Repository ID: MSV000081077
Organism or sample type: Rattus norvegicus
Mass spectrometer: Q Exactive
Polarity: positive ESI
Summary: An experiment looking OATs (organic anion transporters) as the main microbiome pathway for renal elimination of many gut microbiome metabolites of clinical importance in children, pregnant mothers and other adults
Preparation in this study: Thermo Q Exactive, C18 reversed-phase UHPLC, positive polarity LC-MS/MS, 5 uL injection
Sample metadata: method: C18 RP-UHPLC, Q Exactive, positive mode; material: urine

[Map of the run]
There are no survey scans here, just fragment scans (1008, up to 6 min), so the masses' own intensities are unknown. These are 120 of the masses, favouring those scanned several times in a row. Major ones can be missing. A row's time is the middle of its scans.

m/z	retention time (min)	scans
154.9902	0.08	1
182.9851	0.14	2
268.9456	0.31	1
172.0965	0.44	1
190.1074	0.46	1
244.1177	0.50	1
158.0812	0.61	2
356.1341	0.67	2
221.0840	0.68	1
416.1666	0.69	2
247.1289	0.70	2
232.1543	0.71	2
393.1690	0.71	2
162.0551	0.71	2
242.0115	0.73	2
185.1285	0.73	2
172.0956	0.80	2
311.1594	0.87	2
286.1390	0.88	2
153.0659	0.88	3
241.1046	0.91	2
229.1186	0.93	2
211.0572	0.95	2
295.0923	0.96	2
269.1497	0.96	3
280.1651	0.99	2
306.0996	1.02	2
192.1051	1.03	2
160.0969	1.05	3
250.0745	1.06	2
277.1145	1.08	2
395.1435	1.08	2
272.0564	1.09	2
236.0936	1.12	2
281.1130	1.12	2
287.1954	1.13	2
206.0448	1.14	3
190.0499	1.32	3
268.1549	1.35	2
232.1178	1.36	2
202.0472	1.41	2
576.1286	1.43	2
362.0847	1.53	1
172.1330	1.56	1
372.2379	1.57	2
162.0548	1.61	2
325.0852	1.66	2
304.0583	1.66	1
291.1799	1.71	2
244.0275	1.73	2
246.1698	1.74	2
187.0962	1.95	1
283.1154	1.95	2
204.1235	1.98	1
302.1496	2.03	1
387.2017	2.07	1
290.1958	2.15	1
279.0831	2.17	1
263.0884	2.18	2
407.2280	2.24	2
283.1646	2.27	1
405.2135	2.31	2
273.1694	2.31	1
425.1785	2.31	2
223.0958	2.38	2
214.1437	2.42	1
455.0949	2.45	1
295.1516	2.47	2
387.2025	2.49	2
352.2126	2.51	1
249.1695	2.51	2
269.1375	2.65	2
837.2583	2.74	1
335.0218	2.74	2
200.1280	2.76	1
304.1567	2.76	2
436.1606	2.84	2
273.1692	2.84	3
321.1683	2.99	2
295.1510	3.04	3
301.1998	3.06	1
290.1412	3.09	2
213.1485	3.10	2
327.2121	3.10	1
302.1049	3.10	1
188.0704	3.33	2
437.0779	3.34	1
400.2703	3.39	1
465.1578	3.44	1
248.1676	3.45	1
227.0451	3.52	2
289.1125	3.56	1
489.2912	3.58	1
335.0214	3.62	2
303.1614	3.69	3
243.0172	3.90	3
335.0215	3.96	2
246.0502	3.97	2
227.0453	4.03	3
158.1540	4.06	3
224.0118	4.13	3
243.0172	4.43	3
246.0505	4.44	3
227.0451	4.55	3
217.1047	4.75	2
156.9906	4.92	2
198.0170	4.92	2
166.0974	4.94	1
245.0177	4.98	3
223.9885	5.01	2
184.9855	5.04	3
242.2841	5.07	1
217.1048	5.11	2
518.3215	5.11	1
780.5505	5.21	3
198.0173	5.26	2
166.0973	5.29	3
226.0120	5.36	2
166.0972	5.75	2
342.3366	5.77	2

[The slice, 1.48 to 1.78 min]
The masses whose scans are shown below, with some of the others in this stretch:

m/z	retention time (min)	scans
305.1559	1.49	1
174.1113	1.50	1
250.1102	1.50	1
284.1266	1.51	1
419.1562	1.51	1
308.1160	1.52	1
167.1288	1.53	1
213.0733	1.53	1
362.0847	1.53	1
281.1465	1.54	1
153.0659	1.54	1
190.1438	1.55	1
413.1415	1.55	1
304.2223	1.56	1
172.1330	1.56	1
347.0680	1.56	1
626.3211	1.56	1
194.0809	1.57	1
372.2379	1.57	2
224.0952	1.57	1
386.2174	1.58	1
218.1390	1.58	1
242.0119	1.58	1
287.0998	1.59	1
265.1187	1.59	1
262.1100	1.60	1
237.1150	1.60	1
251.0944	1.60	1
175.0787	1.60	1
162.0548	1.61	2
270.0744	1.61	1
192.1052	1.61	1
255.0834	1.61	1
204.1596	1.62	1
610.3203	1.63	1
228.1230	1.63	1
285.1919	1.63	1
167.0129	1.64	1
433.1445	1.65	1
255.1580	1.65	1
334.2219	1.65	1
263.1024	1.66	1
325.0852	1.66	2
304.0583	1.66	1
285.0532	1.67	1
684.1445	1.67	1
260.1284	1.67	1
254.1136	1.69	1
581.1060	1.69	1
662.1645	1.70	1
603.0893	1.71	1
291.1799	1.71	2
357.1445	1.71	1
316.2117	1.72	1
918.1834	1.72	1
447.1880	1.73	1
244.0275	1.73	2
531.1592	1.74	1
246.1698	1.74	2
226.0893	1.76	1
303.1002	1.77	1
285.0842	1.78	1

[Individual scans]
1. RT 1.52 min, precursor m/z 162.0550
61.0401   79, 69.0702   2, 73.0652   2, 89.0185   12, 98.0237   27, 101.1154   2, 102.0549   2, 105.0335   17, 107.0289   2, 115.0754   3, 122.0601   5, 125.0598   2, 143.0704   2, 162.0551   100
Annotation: The ion is C9H8NO2+. Another ion of the same compound would help confirm this.

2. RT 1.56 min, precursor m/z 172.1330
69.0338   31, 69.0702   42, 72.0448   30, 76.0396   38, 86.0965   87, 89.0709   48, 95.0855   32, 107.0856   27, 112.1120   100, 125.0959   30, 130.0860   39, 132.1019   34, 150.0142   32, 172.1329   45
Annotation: Ion C9H18NO2+, likely [M+H]+ of C9H17NO2; structure open. Estimated probability 0.85.
Fragment ions:
- 69.0338: C4H5O+
- 69.0702: C5H9+
- 72.0448: C3H6NO+
- 76.0396: C2H6NO2+
- 86.0965: C5H12N+
- 95.0855: C7H11+
- 107.0856: C8H11+
- 112.1120: C7H14N+
- 125.0959: C8H13O+
- 130.0860: C6H12NO2+
- 132.1019: C6H14NO2+
- 172.1329: precursor

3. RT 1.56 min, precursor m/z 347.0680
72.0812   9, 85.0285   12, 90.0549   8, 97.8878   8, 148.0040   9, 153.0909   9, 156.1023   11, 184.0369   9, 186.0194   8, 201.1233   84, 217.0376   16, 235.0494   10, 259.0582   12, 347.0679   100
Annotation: Ion C14H16N2NaO5S+, likely [M+Na]+ of C14H16N2O5S; structure open. Another ion of the same compound would help confirm this. Estimated probability 0.85.
Fragment ions:
- 72.0812: C4H10N+
- 85.0285: C4H5O2+
- 90.0549: C3H8NO2+
- 148.0040: C2H7NNaO3S+
- 153.0909: C9H13O2+
- 156.1023: C8H14NO2+
- 184.0369: C9H7NNaO2+
- 259.0582: C12H12NaO5+
- 347.0679: precursor

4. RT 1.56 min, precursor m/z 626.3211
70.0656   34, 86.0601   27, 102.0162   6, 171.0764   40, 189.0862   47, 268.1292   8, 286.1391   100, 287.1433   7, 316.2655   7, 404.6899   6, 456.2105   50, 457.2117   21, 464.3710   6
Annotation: By mass alone: 171.0764 C7H11N2O3+, 86.0601 C4H8NO+, 70.0656 C4H8N+. No confident formula. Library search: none.

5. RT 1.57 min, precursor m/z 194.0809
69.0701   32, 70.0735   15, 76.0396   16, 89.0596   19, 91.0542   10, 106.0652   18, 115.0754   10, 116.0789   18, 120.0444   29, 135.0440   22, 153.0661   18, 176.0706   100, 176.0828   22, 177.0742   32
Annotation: Ion C10H12NO3+, likely [M+H]+ of C10H11NO3; structure open. Estimated probability 0.74.
Fragment ions:
- 69.0701: C5H9+
- 76.0396: C2H6NO2+
- 89.0596: C4H9O2+
- 91.0542: C7H7+
- 106.0652: C7H8N+
- 120.0444: C7H6NO+
- 135.0440: C8H7O2+
- 176.0706: C10H10NO2+

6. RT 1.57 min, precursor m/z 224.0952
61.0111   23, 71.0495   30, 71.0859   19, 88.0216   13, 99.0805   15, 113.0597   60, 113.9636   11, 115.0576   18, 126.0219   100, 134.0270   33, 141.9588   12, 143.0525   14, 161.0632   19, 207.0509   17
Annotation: Tentatively hexanoyltaurine, CCCCCC(=O)NCCS(=O)(=O)O or a related isomer (C8H17NO4S, [M+H]+). Estimated probability 0.70. Likely class: Fatty Acyls.
Structure candidates for C8H17NO4S [M+H]+, most likely first:
- hexanoyltaurine, CCCCCC(=O)NCCS(=O)(=O)O (0.11)
- other (0.89)
Fragment ions:
- 61.0111: C2H5S+
- 71.0495: C4H7O+
- 71.0859: C5H11+
- 88.0216: C3H6NS+
- 99.0805: C6H11O+
- 113.0597: C6H9O2+
- 115.0576: C6H11S+
- 126.0219: C2H8NO3S+
- 134.0270: C4H8NO2S+
- 143.0525: C7H11OS+
- 161.0632: C7H13O2S+

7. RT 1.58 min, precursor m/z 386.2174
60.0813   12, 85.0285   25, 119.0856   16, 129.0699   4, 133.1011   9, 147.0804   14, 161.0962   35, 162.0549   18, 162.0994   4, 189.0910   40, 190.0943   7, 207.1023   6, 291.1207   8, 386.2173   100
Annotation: Tentative composition C19H32NO7+. Estimated probability 0.51.
Fragment ions:
- 60.0813: C3H10N+
- 85.0285: C4H5O2+
- 119.0856: C9H11+
- 129.0699: C10H9+
- 133.1011: C10H13+
- 147.0804: C10H11O+
- 161.0962: C11H13O+
- 162.0549: C9H8NO2+
- 189.0910: C12H13O2+
- 207.1023: C12H15O3+
- 386.2173: precursor

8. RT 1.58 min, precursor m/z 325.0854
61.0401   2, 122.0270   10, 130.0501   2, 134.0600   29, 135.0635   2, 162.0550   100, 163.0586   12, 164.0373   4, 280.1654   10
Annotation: Ion C14H17N2O5S+, likely [M+H]+ of C14H16N2O5S; structure open. Estimated probability 0.93. Likely class: Carboxylic acids and derivatives.
Fragment ions:
- 122.0270: C3H8NO2S+
- 134.0600: C8H8NO+
- 162.0550: C9H8NO2+

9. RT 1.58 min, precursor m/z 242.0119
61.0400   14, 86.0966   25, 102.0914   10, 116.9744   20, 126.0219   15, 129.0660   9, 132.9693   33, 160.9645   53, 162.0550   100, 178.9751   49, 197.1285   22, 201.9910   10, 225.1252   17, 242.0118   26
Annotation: Losses from the precursor: SO3 to 162.0550. No confident formula. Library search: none.

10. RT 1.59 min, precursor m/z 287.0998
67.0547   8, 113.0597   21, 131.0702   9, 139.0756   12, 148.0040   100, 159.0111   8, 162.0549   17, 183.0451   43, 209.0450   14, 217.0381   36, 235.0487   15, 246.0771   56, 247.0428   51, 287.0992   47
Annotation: Tentative composition C13H16N2NaO4+. Another ion of the same compound would help confirm this.

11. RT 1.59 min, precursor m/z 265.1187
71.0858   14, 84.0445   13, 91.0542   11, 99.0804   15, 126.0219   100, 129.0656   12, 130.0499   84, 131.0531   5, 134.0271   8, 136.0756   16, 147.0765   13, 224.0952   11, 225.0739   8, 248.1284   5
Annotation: Tentatively Phenylacetylglutamine, NC(=O)CCC(NC(=O)Cc1ccccc1)C(=O)O or a related isomer (C13H16N2O4, [M+H]+). Estimated probability 0.59.
Structure candidates for C13H16N2O4 [M+H]+, most likely first:
- Phenylacetylglutamine, NC(=O)CCC(NC(=O)Cc1ccccc1)C(=O)O (0.21)
- other (0.79)
Fragment ions:
- 71.0858: C5H11+
- 84.0445: C4H6NO+
- 91.0542: C7H7+
- 99.0804: C6H11O+
- 129.0656: C5H9N2O2+
- 130.0499: C5H8NO3+
- 136.0756: C8H10NO+
- 147.0765: C5H11N2O3+

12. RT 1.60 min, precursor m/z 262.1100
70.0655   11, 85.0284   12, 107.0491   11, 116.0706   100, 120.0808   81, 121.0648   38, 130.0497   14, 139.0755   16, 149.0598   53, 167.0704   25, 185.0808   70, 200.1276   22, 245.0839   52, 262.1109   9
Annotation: Tentative composition C11H20NO4S+. Estimated probability 0.81.
Fragment ions:
- 70.0655: C4H8N+
- 85.0284: C4H5O2+
- 107.0491: C7H7O+
- 116.0706: C5H10NO2+
- 120.0808: C8H10N+
- 121.0648: C8H9O+
- 130.0497: C5H8NO3+
- 139.0755: C8H11O2+
- 149.0598: C9H9O2+
- 167.0704: C9H11O3+
- 185.0808: C9H13O4+
- 200.1276: C10H18NO3+
- 245.0839: C11H17O4S+
- 262.1109: precursor

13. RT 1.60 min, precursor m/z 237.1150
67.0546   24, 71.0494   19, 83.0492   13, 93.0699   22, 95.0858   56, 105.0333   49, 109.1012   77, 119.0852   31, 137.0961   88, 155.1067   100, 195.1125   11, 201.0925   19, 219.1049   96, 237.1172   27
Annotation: Losses from the precursor: H2O to 219.1049. Formula candidates: C10H21O4S+, score 0.88. Top candidate: [M+H]+ of C10H20O4S. Under C10H21O4S+: assigned product ions: 219.1049 C10H19O3S+, 155.1067 C9H15O2+, 137.0961 C9H13O+, 119.0852 C9H11+, 109.1012 C8H13+, 105.0333 C7H5O+, 95.0858 C7H11+, 93.0699 C7H9+, 83.0492 C5H7O+, 71.0494 C4H7O+, 67.0546 C5H7+. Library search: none.

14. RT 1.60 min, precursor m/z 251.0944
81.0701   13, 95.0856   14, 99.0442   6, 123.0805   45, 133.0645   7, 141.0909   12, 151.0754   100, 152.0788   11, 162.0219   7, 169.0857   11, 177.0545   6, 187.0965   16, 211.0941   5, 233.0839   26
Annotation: Losses from the precursor: H2O to 233.0839. Formula candidates: C13H16ClN2O+, score 0.51; C10H19O5S+, score 0.43. Top candidate: [M+H]+ of C13H15ClN2O. Under C13H16ClN2O+: peaks explained: 233.0839 C13H14ClN2+, 133.0645 C9H9O+, 123.0805 C8H11O+, 95.0856 C7H11+, 81.0701 C6H9+. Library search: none.

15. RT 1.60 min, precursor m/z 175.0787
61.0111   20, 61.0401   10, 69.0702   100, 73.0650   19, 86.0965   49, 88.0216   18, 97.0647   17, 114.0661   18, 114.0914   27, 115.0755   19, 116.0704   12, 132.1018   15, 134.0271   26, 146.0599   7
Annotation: By mass alone: 115.0755 C6H11O2+, 114.0914 C6H12NO+, 114.0661 C4H8N3O+, 97.0647 C6H9O+, 73.0650 C4H9O+, 69.0702 C5H9+. No confident formula. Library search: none.

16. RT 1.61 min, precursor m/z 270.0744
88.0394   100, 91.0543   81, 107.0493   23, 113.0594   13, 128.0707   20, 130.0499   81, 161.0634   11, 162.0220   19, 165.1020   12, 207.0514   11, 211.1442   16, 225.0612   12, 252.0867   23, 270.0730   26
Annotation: By mass alone: 130.0499 C5H8NO3+, 128.0707 C6H10NO2+, 113.0594 C6H9O2+, 107.0493 C7H7O+, 91.0543 C7H7+, 88.0394 C3H6NO2+. No confident formula. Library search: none.

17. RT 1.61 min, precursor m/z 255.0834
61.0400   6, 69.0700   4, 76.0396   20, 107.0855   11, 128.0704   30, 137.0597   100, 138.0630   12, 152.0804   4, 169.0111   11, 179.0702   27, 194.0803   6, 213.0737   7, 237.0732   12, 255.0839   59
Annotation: Losses from the precursor: H2O to 237.0732. By mass alone: 76.0396 C2H6NO2+. No confident formula. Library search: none.

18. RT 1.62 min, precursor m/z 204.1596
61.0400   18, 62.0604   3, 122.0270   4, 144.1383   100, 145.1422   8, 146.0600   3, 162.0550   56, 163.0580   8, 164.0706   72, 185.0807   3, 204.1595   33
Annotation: Ion C10H22NO3+, likely [M+H]+ of C10H21NO3; structure open. Much of the strong signal is not assigned to this ion.

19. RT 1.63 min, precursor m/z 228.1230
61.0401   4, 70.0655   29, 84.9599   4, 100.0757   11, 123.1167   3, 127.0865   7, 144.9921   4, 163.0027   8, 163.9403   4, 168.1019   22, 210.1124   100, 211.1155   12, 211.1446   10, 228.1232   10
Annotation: Ion C11H18NO4+, likely [M+H]+ of C11H17NO4; structure open. Estimated probability 0.84.
Fragment ions:
- 70.0655: C4H8N+
- 100.0757: C5H10NO+
- 168.1019: C9H14NO2+
- 210.1124: C11H16NO3+
- 228.1232: precursor

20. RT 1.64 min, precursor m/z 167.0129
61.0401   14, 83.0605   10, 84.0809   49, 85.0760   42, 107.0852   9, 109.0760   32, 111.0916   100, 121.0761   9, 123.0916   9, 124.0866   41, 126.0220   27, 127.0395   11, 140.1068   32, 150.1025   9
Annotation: No confident formula. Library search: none.

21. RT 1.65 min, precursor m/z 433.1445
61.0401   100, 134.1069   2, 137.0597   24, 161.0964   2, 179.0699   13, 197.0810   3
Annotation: Formula candidates: C17H25N2O11+, score 0.59. Top candidate: [M+H]+ of C17H24N2O11. Under C17H25N2O11+: fragment formulas: 179.0699 C10H11O3+, 137.0597 C8H9O2+. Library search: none.

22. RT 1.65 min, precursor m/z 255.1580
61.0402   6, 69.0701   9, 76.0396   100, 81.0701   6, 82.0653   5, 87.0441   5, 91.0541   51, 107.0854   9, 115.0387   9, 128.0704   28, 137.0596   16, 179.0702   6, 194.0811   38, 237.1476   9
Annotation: Tentative composition C14H23O4+. This spectrum alone may not be enough to confirm it. Much of the strong signal is not assigned to this ion.

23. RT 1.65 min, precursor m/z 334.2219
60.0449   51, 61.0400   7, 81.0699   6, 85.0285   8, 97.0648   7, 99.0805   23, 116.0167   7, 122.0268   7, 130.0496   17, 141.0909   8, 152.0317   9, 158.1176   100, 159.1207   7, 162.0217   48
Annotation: Tentative composition C16H32NO6+. Another ion of the same compound would help confirm this. Estimated probability 0.76.
Fragment ions:
- 60.0449: C2H6NO+
- 81.0699: C6H9+
- 85.0285: C4H5O2+
- 97.0648: C6H9O+
- 99.0805: C6H11O+
- 130.0496: C5H8NO3+
- 141.0909: C8H13O2+
- 158.1176: C8H16NO2+

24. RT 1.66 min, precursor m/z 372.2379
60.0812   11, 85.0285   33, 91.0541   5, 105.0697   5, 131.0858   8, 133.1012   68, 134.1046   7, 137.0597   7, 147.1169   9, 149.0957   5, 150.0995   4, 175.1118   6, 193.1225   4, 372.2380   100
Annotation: Lipid: CAR 12:2;O2 (C19H33NO6, [M+H]+).
Fragment ions:
- 60.0812: C3H10N+
- 85.0285: C4H5O2+
- 91.0541: C7H7+
- 105.0697: C8H9+
- 131.0858: C10H11+
- 133.1012: C10H13+
- 137.0597: C8H9O2+
- 147.1169: C11H15+
- 149.0957: C10H13O+
- 175.1118: C12H15O+
- 193.1225: C12H17O2+
- 372.2380: precursor

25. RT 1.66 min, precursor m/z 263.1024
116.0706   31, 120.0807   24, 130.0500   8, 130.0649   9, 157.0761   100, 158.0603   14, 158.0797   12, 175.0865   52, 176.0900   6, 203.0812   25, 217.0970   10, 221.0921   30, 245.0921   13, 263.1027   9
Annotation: Ion C13H15N2O4+, likely [M+H]+ of C13H14N2O4; structure open. Estimated probability 0.97. Likely class: Indoles and derivatives.
Structure candidates for C13H14N2O4 [M+H]+, most likely first:
- CC(=O)N1C(C(=O)O)CC2(O)c3ccccc3NC12 (0.40)
- 2-acetamido-3-(2-oxo-1,3-dihydroindol-3-yl)propanoic acid, CC(=O)NC(CC1C(=O)Nc2ccccc21)C(=O)O (0.16)
- other (0.44)
Fragment ions:
- 116.0706: C5H10NO2+
- 120.0807: C8H10N+
- 130.0500: C5H8NO3+
- 130.0649: C9H8N+
- 157.0761: C10H9N2+
- 158.0603: C10H8NO+
- 175.0865: C10H11N2O+
- 203.0812: C11H11N2O2+
- 217.0970: C12H13N2O2+
- 221.0921: C11H13N2O3+
- 245.0921: C13H13N2O3+
- 263.1027: precursor

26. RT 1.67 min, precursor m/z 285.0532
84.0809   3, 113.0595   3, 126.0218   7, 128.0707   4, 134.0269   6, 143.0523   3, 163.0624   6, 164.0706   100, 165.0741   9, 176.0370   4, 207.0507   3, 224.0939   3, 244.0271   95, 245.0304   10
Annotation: Formula candidates: C11H13N2O5S+, score 0.19. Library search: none.

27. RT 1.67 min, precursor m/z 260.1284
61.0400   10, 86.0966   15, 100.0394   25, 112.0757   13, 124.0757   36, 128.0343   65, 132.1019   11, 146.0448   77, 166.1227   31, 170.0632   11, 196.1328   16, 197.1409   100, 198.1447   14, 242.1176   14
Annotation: Losses from the precursor: H2O to 242.1176. By mass alone: 166.1227 C10H16NO+, 128.0343 C5H6NO3+, 124.0757 C7H10NO+, 112.0757 C6H10NO+, 100.0394 C4H6NO2+, 86.0966 C5H12N+. No confident formula. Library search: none.

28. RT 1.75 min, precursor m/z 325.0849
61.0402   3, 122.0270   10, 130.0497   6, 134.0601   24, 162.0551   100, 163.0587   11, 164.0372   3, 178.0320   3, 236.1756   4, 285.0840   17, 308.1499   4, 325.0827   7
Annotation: Ion C14H17N2O5S+, likely [M+H]+ of C14H16N2O5S; structure open. A better scan would help confirm this. Estimated probability 0.82.
Fragment ions:
- 122.0270: C3H8NO2S+
- 130.0497: C5H8NO3+
- 134.0601: C8H8NO+
- 162.0551: C9H8NO2+
- 325.0827: precursor

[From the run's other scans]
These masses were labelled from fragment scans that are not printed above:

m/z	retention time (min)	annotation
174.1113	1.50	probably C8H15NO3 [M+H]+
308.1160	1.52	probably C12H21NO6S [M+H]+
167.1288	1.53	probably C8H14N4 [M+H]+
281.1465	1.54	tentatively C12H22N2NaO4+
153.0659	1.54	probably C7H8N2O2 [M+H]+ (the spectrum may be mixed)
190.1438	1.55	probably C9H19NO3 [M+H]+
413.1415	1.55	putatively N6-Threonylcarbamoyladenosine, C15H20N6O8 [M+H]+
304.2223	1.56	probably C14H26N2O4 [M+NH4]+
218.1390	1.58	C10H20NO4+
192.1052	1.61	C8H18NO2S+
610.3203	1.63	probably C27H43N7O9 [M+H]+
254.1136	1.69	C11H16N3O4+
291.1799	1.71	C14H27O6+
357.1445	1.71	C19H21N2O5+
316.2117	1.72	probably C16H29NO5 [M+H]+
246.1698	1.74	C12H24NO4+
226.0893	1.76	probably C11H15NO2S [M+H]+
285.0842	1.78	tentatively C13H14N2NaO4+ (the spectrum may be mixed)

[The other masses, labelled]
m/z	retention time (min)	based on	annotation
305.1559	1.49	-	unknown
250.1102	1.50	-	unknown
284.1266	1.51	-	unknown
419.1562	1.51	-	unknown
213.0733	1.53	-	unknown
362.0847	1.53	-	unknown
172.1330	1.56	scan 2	probably C9H17NO2 [M+H]+
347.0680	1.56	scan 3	probably C14H16N2O5S [M+Na]+
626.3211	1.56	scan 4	unknown
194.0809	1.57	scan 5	probably C10H11NO3 [M+H]+
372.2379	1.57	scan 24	CAR 12:2;O2, C19H33NO6 [M+H]+
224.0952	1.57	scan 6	tentatively hexanoyltaurine or an isomer, C8H17NO4S [M+H]+
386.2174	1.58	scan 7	tentatively C19H32NO7+
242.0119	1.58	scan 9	unknown
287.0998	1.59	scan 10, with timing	probably [M+Na]+ of the molecule that gives 265.1187 (tentatively Phenylacetylglutamine or an isomer)
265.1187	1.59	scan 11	tentatively Phenylacetylglutamine or an isomer, C13H16N2O4 [M+H]+
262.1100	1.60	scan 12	tentatively C11H20NO4S+
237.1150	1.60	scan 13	unknown
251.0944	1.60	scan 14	unknown
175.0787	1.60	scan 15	unknown
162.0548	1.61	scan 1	probably C9H8NO2+
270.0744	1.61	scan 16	unknown
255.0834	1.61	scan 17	unknown
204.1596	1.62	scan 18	probably C10H21NO3 [M+H]+ (the spectrum may be mixed)
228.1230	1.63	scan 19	probably C11H17NO4 [M+H]+
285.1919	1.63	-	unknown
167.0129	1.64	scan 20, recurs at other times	unknown (perhaps background, or a peak's tail)
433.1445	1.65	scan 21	unknown
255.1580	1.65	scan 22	tentatively C14H23O4+ (the spectrum may be mixed)
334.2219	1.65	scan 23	tentatively C16H32NO6+
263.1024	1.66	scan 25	probably C13H14N2O4 [M+H]+
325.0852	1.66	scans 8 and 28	probably C14H16N2O5S [M+H]+
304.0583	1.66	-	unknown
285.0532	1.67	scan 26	unknown
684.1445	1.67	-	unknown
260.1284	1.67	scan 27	unknown
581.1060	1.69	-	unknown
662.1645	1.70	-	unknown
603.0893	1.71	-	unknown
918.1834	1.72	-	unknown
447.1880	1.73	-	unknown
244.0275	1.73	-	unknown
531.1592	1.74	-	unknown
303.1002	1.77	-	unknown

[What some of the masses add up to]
- At 1.59 min, 2 masses probably come from one molecule, tentatively Phenylacetylglutamine or an isomer (C13H16N2O4): 265.1187 [M+H]+ and 287.0998 [M+Na]+.